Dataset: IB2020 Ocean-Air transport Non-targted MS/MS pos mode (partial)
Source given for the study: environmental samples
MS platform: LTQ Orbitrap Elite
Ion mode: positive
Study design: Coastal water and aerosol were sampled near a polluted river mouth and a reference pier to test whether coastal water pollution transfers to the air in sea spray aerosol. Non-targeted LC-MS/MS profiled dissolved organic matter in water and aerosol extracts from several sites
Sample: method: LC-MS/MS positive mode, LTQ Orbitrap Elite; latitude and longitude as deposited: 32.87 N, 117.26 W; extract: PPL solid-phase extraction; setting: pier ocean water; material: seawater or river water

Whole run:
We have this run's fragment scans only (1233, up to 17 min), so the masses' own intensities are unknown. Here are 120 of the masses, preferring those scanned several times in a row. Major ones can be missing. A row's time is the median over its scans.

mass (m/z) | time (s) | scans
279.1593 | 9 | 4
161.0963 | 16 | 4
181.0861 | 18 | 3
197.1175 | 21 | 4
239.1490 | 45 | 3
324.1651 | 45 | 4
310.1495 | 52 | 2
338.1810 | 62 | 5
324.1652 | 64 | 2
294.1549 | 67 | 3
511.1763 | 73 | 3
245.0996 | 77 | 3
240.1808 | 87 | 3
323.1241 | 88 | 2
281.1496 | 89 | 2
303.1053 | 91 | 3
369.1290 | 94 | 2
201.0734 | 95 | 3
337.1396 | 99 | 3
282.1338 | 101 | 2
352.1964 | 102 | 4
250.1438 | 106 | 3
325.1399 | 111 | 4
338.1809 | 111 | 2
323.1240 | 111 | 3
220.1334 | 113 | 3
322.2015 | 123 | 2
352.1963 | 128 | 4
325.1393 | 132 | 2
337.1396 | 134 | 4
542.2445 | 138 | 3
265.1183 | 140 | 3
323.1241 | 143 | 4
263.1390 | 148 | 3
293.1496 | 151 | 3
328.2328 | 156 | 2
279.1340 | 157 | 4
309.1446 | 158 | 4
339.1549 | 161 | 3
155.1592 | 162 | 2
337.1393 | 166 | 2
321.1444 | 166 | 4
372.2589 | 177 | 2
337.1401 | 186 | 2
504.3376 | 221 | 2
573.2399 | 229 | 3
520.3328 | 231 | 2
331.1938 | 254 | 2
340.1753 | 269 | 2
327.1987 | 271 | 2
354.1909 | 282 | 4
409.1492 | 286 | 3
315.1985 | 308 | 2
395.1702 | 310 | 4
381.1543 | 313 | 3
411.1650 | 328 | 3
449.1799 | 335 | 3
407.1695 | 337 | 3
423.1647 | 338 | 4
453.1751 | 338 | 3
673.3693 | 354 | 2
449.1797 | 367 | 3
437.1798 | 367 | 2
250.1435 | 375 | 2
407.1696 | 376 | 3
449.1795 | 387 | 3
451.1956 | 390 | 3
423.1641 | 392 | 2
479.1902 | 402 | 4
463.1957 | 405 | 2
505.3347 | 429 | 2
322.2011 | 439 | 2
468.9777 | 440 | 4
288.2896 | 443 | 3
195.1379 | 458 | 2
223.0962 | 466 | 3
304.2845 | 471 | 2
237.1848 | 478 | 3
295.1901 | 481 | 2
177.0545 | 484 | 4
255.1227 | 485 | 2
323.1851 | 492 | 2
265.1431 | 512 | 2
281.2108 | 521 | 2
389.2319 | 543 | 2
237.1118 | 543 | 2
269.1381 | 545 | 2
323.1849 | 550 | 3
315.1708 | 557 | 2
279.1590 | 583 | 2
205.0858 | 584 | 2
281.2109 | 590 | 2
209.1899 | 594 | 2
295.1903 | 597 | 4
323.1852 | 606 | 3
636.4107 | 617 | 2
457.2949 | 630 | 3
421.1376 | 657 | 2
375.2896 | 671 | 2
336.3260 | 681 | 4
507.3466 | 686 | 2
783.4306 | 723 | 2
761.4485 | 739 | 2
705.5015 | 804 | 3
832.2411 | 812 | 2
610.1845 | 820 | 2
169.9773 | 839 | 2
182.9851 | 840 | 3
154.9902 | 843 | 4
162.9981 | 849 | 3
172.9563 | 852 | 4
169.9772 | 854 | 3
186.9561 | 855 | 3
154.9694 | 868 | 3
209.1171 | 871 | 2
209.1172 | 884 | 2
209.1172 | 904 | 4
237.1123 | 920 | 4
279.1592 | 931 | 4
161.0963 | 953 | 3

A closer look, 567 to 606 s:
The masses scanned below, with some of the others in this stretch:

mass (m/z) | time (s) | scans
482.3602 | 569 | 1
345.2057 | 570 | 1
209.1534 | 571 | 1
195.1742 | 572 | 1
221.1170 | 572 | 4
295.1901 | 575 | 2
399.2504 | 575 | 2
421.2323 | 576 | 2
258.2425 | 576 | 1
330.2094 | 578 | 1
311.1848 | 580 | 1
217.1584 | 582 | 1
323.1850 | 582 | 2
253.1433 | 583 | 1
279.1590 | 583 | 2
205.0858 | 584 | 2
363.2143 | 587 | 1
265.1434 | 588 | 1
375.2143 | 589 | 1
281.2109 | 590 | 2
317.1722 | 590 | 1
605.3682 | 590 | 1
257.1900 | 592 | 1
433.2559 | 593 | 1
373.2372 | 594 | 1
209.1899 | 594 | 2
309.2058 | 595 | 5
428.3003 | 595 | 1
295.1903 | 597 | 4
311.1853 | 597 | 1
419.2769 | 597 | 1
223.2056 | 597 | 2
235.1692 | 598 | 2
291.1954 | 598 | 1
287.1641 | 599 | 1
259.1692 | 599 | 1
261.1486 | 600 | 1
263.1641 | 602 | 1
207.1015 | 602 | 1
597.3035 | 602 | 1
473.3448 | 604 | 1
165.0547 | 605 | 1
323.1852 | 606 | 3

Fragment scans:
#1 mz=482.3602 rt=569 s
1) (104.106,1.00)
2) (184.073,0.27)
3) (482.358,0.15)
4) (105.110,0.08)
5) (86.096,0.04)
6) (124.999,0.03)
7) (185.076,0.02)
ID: Lipid LPC O-16:0 (C24H52NO6P, [M+H]+), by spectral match. Compound class: ether lysophosphatidylcholine.
Peak assignments:
  482.358: C24H53NO6P+ (precursor)
  184.073: C5H15NO4P+
  124.999: C2H6O4P+
  104.106: C5H14NO+
  86.096: C5H12N+

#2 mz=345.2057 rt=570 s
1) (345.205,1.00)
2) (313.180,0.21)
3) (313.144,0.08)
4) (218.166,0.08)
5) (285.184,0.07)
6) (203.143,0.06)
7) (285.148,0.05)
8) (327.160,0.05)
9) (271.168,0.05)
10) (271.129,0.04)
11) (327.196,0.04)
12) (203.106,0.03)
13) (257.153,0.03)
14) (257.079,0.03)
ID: Ion formula C21H29O4+; adduct and structure open.

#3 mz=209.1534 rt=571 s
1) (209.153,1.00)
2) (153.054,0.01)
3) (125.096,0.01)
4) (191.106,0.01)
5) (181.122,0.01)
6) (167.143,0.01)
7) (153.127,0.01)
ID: Tentative composition C13H21O2+. Confidence 0.65.
Peak assignments:
  209.153: C13H21O2+ (precursor)
  181.122: C11H17O2+ loss of C2H4
  167.143: C11H19O+ loss of C2H2O
  153.127: C10H17O+ loss of C3H4O
  125.096: C8H13O+ loss of C5H8O

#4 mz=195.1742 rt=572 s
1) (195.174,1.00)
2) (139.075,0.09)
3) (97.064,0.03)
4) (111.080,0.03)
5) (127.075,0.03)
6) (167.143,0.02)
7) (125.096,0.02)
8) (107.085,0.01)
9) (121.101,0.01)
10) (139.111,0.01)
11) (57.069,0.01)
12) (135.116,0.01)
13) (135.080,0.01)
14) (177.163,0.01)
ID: C13H23O+; most likely C13H22O as [M+H]+. No structure assigned. Confidence 0.84.
Peak assignments:
  195.174: C13H23O+ (precursor)
  177.163: C13H21+ loss of H2O
  167.143: C11H19O+ loss of C2H4
  139.111: C9H15O+ loss of C4H8
  135.116: C10H15+ loss of C3H8O
  125.096: C8H13O+ loss of C5H10
  121.101: C9H13+ loss of C4H10O
  111.080: C7H11O+ loss of C6H12
  107.085: C8H11+ loss of C5H12O
  97.064: C6H9O+ loss of C7H14
  57.069: C4H9+

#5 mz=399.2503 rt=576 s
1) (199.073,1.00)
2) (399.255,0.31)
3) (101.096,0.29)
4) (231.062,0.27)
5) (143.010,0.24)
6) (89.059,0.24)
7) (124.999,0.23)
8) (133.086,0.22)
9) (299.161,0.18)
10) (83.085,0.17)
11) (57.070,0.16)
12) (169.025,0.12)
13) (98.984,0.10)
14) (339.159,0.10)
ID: Likely Tri(butoxyethyl)phosphate, CCCCOCCOP(=O)(OCCOCCCC)OCCOCCCC (C18H39O7P, [M+H]+). Confidence 0.88. Class: Organic phosphoric acids and derivatives. This scan alone may not settle the call.
Peak assignments:
  299.161: C12H28O6P+ from *OP(=O)(OCCOCCCC)OCCOCCCC
  231.062: C6H16O7P+
  199.073: C6H16O5P+
  169.025: C4H10O5P+
  143.010: C2H8O5P+
  133.086: C6H13O3+
  124.999: C2H6O4P+
  101.096: C6H13O+ from *CCOCCCC
  98.984: H4O4P+
  89.059: C4H9O2+
  83.085: C6H11+
  57.070: C4H9+ from *CCCC
Candidates for C18H39O7P [M+H]+, with the chance of each:
  Tri(butoxyethyl)phosphate, CCCCOCCOP(=O)(OCCOCCCC)OCCOCCCC (0.88)
  something else (0.12)

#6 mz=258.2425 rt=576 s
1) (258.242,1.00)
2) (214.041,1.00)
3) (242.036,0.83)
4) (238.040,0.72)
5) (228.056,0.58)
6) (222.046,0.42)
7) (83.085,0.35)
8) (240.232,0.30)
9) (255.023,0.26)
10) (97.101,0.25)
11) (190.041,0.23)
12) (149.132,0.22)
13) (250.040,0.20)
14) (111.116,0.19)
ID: Tentative composition C15H32NO2+.

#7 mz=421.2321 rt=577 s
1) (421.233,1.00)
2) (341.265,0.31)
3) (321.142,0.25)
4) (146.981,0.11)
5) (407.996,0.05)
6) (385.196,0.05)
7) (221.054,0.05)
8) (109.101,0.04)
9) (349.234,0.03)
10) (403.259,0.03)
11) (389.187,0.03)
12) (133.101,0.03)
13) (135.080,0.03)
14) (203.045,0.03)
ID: Appears at about the same time as scan 5, and the two masses fit one molecule, C18H39O7P, as [M+H]+ there and [M+Na]+ here. [M+Na]+ of C18H39O7P; best candidate, uncertain: Tri(butoxyethyl)phosphate, CCCCOCCOP(=O)(OCCOCCCC)OCCOCCCC. Confidence 0.62. Class: Organic phosphoric acids and derivatives.
Peak assignments:
  421.233: C18H39NaO7P+ (precursor)
  341.265: C18H38NaO4+ loss of HPO3
  321.142: C12H27NaO6P+
  221.054: C6H15NaO5P+
  203.045: C6H13NaO4P+
  146.981: C2H5NaO4P+
  135.080: C9H11O+
  133.101: C10H13+
  109.101: C8H13+
Candidates for C18H39O7P [M+Na]+, with the chance of each:
  Tri(butoxyethyl)phosphate, CCCCOCCOP(=O)(OCCOCCCC)OCCOCCCC (0.62)
  something else (0.38)

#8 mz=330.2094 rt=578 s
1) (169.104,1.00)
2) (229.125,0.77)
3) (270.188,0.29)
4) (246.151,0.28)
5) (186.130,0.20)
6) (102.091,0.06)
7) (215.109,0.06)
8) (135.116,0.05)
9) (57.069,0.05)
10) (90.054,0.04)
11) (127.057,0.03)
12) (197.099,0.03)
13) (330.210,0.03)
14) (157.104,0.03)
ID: C17H32NO3S+; most likely C17H31NO3S as [M+H]+. No structure assigned. Confidence 0.92. Class: Carboxylic acids and derivatives.
Peak assignments:
  330.210: C17H32NO3S+ (precursor)
  270.188: C15H28NOS+ loss of C2H4O2
  246.151: C12H24NO2S+ loss of C5H8O
  229.125: C12H21O2S+
  215.109: C11H19O2S+
  186.130: C10H20NS+
  169.104: C10H17S+
  135.116: C10H15+
  102.091: C5H12NO+
  90.054: C3H8NO2+
  57.069: C4H9+

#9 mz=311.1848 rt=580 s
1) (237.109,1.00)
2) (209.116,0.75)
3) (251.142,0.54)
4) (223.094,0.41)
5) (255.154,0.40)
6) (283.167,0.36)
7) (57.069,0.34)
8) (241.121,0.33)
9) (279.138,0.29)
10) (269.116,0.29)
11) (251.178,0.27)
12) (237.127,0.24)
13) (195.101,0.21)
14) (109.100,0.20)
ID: Tentative composition C17H27O5+. Another ion of the same compound would help confirm this.

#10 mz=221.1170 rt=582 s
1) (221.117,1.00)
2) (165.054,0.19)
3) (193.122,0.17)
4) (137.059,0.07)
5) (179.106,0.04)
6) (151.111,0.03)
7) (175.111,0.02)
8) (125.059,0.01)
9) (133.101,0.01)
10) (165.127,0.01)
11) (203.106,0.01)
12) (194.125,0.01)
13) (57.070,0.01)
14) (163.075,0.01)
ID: Ion formula C13H17O3+; adduct and structure open. Confidence 1.00.
Peak assignments:
  221.117: C13H17O3+ (precursor)
  203.106: C13H15O2+ loss of H2O
  193.122: C12H17O2+ loss of CO
  179.106: C11H15O2+ loss of C2H2O
  175.111: C12H15O+ loss of CH2O2
  165.127: C11H17O+ loss of C2O2
  165.054: C9H9O3+ loss of C4H8
  151.111: C10H15O+ loss of C3H2O2
  137.059: C8H9O2+ loss of C5H8O
  133.101: C10H13+ loss of C3H4O3
  125.059: C7H9O2+ loss of C6H8O
  57.070: C4H9+

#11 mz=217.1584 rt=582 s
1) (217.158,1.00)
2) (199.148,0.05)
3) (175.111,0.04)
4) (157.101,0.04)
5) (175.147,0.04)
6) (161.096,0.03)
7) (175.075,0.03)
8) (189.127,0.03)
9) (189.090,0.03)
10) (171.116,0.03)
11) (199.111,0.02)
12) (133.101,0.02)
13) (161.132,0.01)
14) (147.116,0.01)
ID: Ion formula C15H21O+; adduct and structure open. Confidence 1.00.
Peak assignments:
  217.158: C15H21O+ (precursor)
  199.148: C15H19+ loss of H2O
  189.127: C13H17O+ loss of C2H4
  175.147: C13H19+ loss of C2H2O
  175.111: C12H15O+ loss of C3H6
  171.116: C13H15+ loss of C2H6O
  161.132: C12H17+ loss of C3H4O
  161.096: C11H13O+ loss of C4H8
  157.101: C12H13+ loss of C3H8O
  147.116: C11H15+ loss of C4H6O
  133.101: C10H13+ loss of C5H8O

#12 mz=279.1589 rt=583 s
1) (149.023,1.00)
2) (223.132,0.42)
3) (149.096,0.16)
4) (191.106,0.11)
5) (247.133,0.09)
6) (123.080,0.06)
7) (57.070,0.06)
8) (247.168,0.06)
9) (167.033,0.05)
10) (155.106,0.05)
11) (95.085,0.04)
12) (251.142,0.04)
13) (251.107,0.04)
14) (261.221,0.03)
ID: C16H23O4+; most likely C16H22O4 as [M+H]+. No structure assigned. Confidence 1.00. Class: Benzene and substituted derivatives.
Peak assignments:
  247.133: C15H19O3+ loss of CH4O
  223.132: C13H19O3+ loss of C3H4O
  191.106: C12H15O2+ loss of C4H8O2
  167.033: C8H7O4+
  155.106: C9H15O2+
  149.096: C10H13O+
  149.023: C8H5O3+
  123.080: C8H11O+
  95.085: C7H11+
  57.070: C4H9+

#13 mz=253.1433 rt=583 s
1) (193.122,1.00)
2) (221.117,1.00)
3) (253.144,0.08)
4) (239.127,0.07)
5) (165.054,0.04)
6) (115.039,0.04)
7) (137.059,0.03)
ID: Ion formula C14H21O4+; adduct and structure open. Confidence 1.00.
Peak assignments:
  253.144: C14H21O4+ (precursor)
  239.127: C13H19O4+ loss of CH2
  221.117: C13H17O3+ loss of CH4O
  193.122: C12H17O2+ loss of C2H4O2
  165.054: C9H9O3+ loss of C5H12O

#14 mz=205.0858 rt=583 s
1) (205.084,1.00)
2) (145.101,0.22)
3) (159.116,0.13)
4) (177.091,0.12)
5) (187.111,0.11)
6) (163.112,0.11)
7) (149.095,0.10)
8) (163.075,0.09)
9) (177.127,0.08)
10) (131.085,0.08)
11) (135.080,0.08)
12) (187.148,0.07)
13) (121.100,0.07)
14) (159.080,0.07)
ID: Ion formula C12H13O3+; adduct and structure open. Confidence 0.99.
Peak assignments:
  205.084: C12H13O3+ (precursor)
  177.091: C11H13O2+ loss of CO
  163.075: C10H11O2+ loss of C2H2O
  159.080: C11H11O+ loss of CH2O2
  149.095: C10H13O+ loss of C2O2
  135.080: C9H11O+ loss of C3H2O2
  131.085: C10H11+ loss of C2H2O3
  121.100: C9H13+ loss of C3O3

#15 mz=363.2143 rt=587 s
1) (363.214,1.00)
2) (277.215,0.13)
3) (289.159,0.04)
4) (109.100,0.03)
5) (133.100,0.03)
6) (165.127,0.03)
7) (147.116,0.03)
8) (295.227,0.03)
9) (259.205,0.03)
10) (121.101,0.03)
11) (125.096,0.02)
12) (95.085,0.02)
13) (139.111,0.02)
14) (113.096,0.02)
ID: Tentative composition C19H32NaO5+. Another ion of the same compound would help confirm this. Confidence 0.89.
Peak assignments:
  363.214: C19H32NaO5+ (precursor)
  295.227: C18H31O3+ loss of CHNaO2
  277.215: C18H29O2+ loss of CH3NaO3
  259.205: C18H27O+
  165.127: C11H17O+
  147.116: C11H15+
  139.111: C9H15O+
  133.100: C10H13+
  125.096: C8H13O+
  121.101: C9H13+
  113.096: C7H13O+
  109.100: C8H13+
  95.085: C7H11+

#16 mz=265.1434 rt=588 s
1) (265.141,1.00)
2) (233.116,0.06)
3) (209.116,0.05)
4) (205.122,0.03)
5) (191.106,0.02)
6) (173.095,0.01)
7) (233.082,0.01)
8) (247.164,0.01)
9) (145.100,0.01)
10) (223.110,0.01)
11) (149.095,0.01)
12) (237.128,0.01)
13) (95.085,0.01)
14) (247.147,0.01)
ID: Ion formula C15H21O4+; adduct and structure open. Confidence 1.00.
Peak assignments:
  265.141: C15H21O4+ (precursor)
  233.116: C14H17O3+ loss of CH4O
  209.116: C12H17O3+ loss of C3H4O
  205.122: C13H17O2+ loss of C2H4O2
  191.106: C12H15O2+ loss of C3H6O2
  173.095: C12H13O+ loss of C3H8O3
  149.095: C10H13O+
  145.100: C11H13+
  95.085: C7H11+

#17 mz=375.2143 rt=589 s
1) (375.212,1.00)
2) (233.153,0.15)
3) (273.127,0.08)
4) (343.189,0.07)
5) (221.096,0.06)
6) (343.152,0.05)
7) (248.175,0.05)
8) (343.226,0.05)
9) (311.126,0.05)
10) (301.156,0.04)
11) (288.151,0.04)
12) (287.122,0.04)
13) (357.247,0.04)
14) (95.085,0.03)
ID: Tentative composition C20H32NaO5+. This scan alone may not settle the call.

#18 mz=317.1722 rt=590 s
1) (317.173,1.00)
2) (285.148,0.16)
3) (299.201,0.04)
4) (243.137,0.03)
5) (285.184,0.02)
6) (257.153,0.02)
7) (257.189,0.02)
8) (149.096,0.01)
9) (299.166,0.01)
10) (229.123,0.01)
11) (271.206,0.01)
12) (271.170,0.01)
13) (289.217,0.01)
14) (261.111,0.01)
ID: Ion formula C17H26NaO4+; adduct and structure open. Another ion of the same compound would help confirm this.

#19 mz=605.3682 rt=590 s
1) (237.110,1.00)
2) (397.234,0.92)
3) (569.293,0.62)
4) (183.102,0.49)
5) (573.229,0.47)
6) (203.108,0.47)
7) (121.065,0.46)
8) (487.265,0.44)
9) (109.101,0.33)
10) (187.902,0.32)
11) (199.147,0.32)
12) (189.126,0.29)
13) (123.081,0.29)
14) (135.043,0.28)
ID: Tentative composition C34H53O9+.

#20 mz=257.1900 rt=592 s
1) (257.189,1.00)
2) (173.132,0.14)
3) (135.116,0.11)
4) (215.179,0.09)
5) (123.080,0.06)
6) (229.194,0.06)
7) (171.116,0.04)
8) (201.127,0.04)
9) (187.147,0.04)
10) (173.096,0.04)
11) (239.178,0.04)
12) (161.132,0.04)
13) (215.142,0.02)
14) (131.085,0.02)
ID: Ion formula C18H25O+; adduct and structure open. Confidence 1.00.
Peak assignments:
  257.189: C18H25O+ (precursor)
  239.178: C18H23+ loss of H2O
  229.194: C17H25+ loss of CO
  215.179: C16H23+ loss of C2H2O
  215.142: C15H19O+ loss of C3H6
  201.127: C14H17O+ loss of C4H8
  187.147: C14H19+ loss of C4H6O
  173.132: C13H17+ loss of C5H8O
  173.096: C12H13O+ loss of C6H12
  171.116: C13H15+ loss of C5H10O
  161.132: C12H17+ loss of C6H8O
  135.116: C10H15+
  131.085: C10H11+
  123.080: C8H11O+

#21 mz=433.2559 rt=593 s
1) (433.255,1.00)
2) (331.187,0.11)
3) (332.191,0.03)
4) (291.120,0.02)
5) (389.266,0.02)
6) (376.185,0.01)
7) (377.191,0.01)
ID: C23H38NaO6+; most likely C23H38O6 as [M+Na]+. No structure assigned. Confidence 0.84.
Peak assignments:
  433.255: C23H38NaO6+ (precursor)
  389.266: C22H38NaO4+ loss of CO2
  377.191: C19H30NaO6+ loss of C4H8
  376.185: C19H29NaO6+•
  331.187: C18H28NaO4+
  291.120: C14H20NaO5+

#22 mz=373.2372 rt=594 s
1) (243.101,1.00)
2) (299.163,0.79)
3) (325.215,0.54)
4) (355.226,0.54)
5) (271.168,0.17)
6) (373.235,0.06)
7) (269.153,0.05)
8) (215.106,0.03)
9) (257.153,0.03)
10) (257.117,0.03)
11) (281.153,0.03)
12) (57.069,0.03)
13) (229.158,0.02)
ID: Ion formula C23H33O4+; adduct and structure open. Confidence 1.00.
Peak assignments:
  373.235: C23H33O4+ (precursor)
  355.226: C23H31O3+ loss of H2O
  325.215: C22H29O2+ loss of CH4O2
  299.163: C19H23O3+ loss of C4H10O
  271.168: C18H23O2+
  269.153: C18H21O2+
  243.101: C15H15O3+

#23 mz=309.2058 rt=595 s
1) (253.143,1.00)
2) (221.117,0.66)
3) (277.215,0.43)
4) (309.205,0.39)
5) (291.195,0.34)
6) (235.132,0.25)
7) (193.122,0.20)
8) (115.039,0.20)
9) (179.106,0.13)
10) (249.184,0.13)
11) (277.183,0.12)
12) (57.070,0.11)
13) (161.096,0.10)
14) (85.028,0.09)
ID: Ion formula C18H29O4+; adduct and structure open. Confidence 0.98.
Peak assignments:
  309.205: C18H29O4+ (precursor)
  291.195: C18H27O3+ loss of H2O
  253.143: C14H21O4+ loss of C4H8
  249.184: C16H25O2+ loss of C2H4O2
  235.132: C14H19O3+ loss of C4H10O
  221.117: C13H17O3+ loss of C5H12O
  193.122: C12H17O2+
  179.106: C11H15O2+
  161.096: C11H13O+
  115.039: C5H7O3+
  85.028: C4H5O2+
  57.070: C4H9+

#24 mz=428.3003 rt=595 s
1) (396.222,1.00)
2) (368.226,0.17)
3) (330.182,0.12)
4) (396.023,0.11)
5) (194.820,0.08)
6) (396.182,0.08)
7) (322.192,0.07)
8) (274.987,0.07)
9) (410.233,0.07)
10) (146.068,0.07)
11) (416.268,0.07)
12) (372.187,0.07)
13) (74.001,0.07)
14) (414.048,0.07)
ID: Appears at about the same time as scan 21, and together they fit one molecule, C23H38O6, as [M+Na]+ there and [M+NH4]+ here. That would make the ion C23H42NO6+.

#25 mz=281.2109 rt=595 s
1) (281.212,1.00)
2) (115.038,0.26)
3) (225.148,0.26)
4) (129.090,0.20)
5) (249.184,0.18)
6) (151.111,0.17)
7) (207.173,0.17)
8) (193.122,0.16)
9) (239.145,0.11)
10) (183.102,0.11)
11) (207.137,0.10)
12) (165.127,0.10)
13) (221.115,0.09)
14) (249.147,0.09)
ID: Ion formula C17H29O3+; adduct and structure open. Confidence 0.98.
Peak assignments:
  281.212: C17H29O3+ (precursor)
  249.184: C16H25O2+ loss of CH4O
  225.148: C13H21O3+ loss of C4H8
  207.173: C14H23O+ loss of C3H6O2
  207.137: C13H19O2+ loss of C4H10O
  193.122: C12H17O2+ loss of C5H12O
  183.102: C10H15O3+ loss of C7H14
  165.127: C11H17O+
  151.111: C10H15O+
  129.090: C7H13O2+
  115.038: C5H7O3+

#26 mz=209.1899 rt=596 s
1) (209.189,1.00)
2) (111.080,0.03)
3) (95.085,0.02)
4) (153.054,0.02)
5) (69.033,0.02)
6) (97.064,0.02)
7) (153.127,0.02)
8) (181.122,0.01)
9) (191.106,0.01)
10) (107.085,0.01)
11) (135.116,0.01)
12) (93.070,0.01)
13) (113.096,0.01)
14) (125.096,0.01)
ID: C14H25O+; most likely C14H24O as [M+H]+. No structure assigned. Confidence 0.94.
Peak assignments:
  209.189: C14H25O+ (precursor)
  153.127: C10H17O+ loss of C4H8
  135.116: C10H15+ loss of C4H10O
  125.096: C8H13O+ loss of C6H12
  113.096: C7H13O+ loss of C7H12
  111.080: C7H11O+ loss of C7H14
  107.085: C8H11+
  97.064: C6H9O+
  95.085: C7H11+
  93.070: C7H9+
  69.033: C4H5O+

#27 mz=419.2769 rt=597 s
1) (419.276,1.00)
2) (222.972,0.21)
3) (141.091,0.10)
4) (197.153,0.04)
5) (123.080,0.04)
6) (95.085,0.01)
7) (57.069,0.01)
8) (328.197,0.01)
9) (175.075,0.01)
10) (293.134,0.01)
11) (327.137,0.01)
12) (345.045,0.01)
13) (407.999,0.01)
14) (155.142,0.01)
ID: Ion formula C23H40NaO5+; adduct and structure open. Another ion of the same compound would help confirm this.

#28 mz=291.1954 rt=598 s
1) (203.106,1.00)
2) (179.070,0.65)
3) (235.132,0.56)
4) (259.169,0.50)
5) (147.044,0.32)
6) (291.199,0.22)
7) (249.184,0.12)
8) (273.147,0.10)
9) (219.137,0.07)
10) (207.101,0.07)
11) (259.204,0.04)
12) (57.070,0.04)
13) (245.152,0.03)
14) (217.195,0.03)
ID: [M+H]+ of C18H26O3; best candidate, uncertain: COC(=O)C=Cc1cc(C(C)(C)C)c(O)c(C(C)(C)C)c1. Confidence 0.56. Class: Cinnamic acids and derivatives.
Peak assignments:
  259.169: C17H23O2+ loss of CH4O
  249.184: C16H25O2+ loss of C2H2O
  235.132: C14H19O3+ loss of C4H8
  219.137: C14H19O2+ loss of C4H8O
  207.101: C12H15O3+ loss of C6H12
  203.106: C13H15O2+ loss of C5H12O
  179.070: C10H11O3+
  147.044: C9H7O2+
  57.070: C4H9+
Candidates for C18H26O3 [M+H]+, with the chance of each:
  COC(=O)C=Cc1cc(C(C)(C)C)c(O)c(C(C)(C)C)c1 (0.56)
  COC(=O)C=Cc1cc(C(C)(C)C)cc(C(C)(C)C)c1O (0.09)
  something else (0.35)

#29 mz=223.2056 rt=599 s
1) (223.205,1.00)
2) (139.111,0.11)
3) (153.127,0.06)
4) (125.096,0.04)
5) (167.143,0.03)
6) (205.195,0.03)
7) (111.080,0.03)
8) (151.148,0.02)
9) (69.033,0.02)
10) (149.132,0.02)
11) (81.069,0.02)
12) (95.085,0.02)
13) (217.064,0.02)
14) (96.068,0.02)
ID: C15H27O+; most likely C15H26O as [M+H]+. No structure assigned. Confidence 0.99.
Peak assignments:
  223.205: C15H27O+ (precursor)
  205.195: C15H25+ loss of H2O
  167.143: C11H19O+ loss of C4H8
  153.127: C10H17O+ loss of C5H10
  151.148: C11H19+ loss of C4H8O
  149.132: C11H17+ loss of C4H10O
  139.111: C9H15O+ loss of C6H12
  125.096: C8H13O+ loss of C7H14
  111.080: C7H11O+
  95.085: C7H11+
  81.069: C6H9+
  69.033: C4H5O+

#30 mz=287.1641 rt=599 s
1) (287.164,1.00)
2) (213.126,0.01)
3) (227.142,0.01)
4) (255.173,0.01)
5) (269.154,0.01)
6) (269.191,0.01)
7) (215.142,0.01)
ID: C18H23O3+; most likely C18H22O3 as [M+H]+. No structure assigned. Confidence 0.82.
Peak assignments:
  287.164: C18H23O3+ (precursor)
  269.154: C18H21O2+ loss of H2O
  227.142: C16H19O+ loss of C2H4O2
  215.142: C15H19O+ loss of C3H4O2
  213.126: C15H17O+ loss of C3H6O2
Candidates for C18H22O3 [M+H]+, with the chance of each:
  CC12CCC3=C4CCC(=O)C=C4CCC3C1C(O)CC2=O (0.26)
  CC12CCC3=C4CCC(=O)C=C4CCC3C1CCC(=O)O2 (0.20)
  CC12CC(=O)C3C4CCC(=O)C=C4CCC3C1CCC2=O (0.16)
  something else (0.38)

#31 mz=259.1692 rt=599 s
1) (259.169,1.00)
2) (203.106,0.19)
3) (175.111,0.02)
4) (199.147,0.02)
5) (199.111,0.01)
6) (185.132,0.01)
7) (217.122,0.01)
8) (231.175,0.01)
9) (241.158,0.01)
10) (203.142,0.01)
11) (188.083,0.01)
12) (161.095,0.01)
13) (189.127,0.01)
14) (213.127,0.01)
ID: Ion formula C17H23O2+; adduct and structure open. Confidence 0.99.
Peak assignments:
  259.169: C17H23O2+ (precursor)
  241.158: C17H21O+ loss of H2O
  217.122: C14H17O2+ loss of C3H6
  213.127: C15H17O+ loss of C2H6O
  203.142: C14H19O+ loss of C3H4O
  203.106: C13H15O2+ loss of C4H8
  199.147: C15H19+ loss of C2H4O2
  199.111: C14H15O+ loss of C3H8O
  189.127: C13H17O+ loss of C4H6O
  185.132: C14H17+ loss of C3H6O2
  175.111: C12H15O+ loss of C5H8O
  161.095: C11H13O+ loss of C6H10O

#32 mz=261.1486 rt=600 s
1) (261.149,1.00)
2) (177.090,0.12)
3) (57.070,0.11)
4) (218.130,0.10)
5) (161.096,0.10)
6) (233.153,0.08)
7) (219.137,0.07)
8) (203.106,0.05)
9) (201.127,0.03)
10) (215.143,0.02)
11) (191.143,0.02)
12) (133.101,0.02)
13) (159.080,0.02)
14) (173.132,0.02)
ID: Ion formula C16H21O3+; adduct and structure open. Confidence 1.00.
Peak assignments:
  261.149: C16H21O3+ (precursor)
  233.153: C15H21O2+ loss of CO
  219.137: C14H19O2+ loss of C2H2O
  218.130: C14H18O2+•
  215.143: C15H19O+ loss of CH2O2
  203.106: C13H15O2+ loss of C3H6O
  201.127: C14H17O+ loss of C2H4O2
  191.143: C13H19O+ loss of C3H2O2
  177.090: C11H13O2+ loss of C5H8O
  173.132: C13H17+ loss of C3H4O3
  161.096: C11H13O+
  159.080: C11H11O+
  133.101: C10H13+
  57.070: C4H9+

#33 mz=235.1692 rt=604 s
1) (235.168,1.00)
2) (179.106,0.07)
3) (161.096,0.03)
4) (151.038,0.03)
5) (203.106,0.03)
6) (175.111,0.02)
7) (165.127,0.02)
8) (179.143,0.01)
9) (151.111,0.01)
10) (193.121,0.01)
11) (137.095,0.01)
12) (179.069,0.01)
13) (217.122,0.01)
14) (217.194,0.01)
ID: Ion formula C15H23O2+; adduct and structure open. Confidence 0.99.
Peak assignments:
  235.168: C15H23O2+ (precursor)
  193.121: C12H17O2+ loss of C3H6
  179.143: C12H19O+ loss of C3H4O
  179.106: C11H15O2+ loss of C4H8
  175.111: C12H15O+ loss of C3H8O
  165.127: C11H17O+ loss of C4H6O
  161.096: C11H13O+ loss of C4H10O
  151.111: C10H15O+ loss of C5H8O
  137.095: C9H13O+ loss of C6H10O
Candidates for C15H22O2 [M+H]+, with the chance of each:
  Petasol, C=C(C)C1CC2(C)C(=CC1=O)CCC(O)C2C (0.13)
  Acremeremophilane G, C=C(C)C1CC2(C)C(=CC1=O)CC(O)CC2C (0.08)
  something else (0.79)

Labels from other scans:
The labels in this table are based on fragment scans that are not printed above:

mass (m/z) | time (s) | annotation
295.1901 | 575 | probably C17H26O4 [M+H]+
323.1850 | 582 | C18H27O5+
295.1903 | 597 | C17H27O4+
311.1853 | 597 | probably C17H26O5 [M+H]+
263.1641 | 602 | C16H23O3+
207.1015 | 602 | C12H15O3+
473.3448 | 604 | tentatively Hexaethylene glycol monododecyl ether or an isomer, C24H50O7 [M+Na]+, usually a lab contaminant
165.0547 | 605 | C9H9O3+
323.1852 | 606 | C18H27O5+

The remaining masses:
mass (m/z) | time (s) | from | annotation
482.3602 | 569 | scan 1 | putatively LPC O-16:0, C24H52NO6P [M+H]+
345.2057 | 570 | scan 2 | probably C21H29O4+
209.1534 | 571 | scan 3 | tentatively C13H21O2+
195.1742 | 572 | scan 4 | probably C13H22O [M+H]+
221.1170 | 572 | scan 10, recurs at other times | C13H17O3+ (perhaps background, or a peak's tail)
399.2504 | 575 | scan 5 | likely Tri(butoxyethyl)phosphate, C18H39O7P [M+H]+, usually a lab contaminant
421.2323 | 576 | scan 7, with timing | probably [M+Na]+ of the molecule that gives 399.2504 (likely Tri(butoxyethyl)phosphate), usually a lab contaminant
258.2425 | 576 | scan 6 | tentatively C15H32NO2+
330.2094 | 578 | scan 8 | probably C17H31NO3S [M+H]+
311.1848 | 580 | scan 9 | tentatively C17H27O5+
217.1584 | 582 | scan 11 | C15H21O+
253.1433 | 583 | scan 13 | C14H21O4+
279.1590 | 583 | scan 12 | probably C16H22O4 [M+H]+
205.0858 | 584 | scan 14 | C12H13O3+
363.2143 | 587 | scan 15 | tentatively C19H32NaO5+
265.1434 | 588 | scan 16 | C15H21O4+
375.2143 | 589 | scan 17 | tentatively C20H32NaO5+
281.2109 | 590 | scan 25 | C17H29O3+
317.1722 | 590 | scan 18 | probably C17H26NaO4+
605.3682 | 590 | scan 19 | tentatively C34H53O9+
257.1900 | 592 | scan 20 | C18H25O+
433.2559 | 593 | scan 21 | probably C23H38O6 [M+Na]+
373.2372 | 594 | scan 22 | C23H33O4+
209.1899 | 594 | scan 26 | probably C14H24O [M+H]+
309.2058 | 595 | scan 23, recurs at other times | C18H29O4+ (perhaps background, or a peak's tail)
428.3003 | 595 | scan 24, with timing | probably [M+NH4]+ of the molecule that gives 433.2559 (C23H38O6)
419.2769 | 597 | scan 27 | probably C23H40NaO5+
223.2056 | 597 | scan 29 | probably C15H26O [M+H]+
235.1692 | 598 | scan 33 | C15H23O2+
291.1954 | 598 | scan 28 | tentatively COC(=O)C=Cc1cc(C(C)(C)C)c(O)c(C(C)(C)C)c1, C18H26O3 [M+H]+, usually a lab contaminant
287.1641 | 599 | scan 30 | probably C18H22O3 [M+H]+
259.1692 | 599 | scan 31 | C17H23O2+
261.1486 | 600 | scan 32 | C16H21O3+
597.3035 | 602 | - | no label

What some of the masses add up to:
- At 575 s, 2 masses probably come from one molecule, likely Tri(butoxyethyl)phosphate (C18H39O7P), usually a lab contaminant: 399.2504 [M+H]+ and 421.2323 [M+Na]+.
- At 593 s, 2 masses probably come from one molecule, C23H38O6: 433.2559 [M+Na]+ and 428.3003 [M+NH4]+.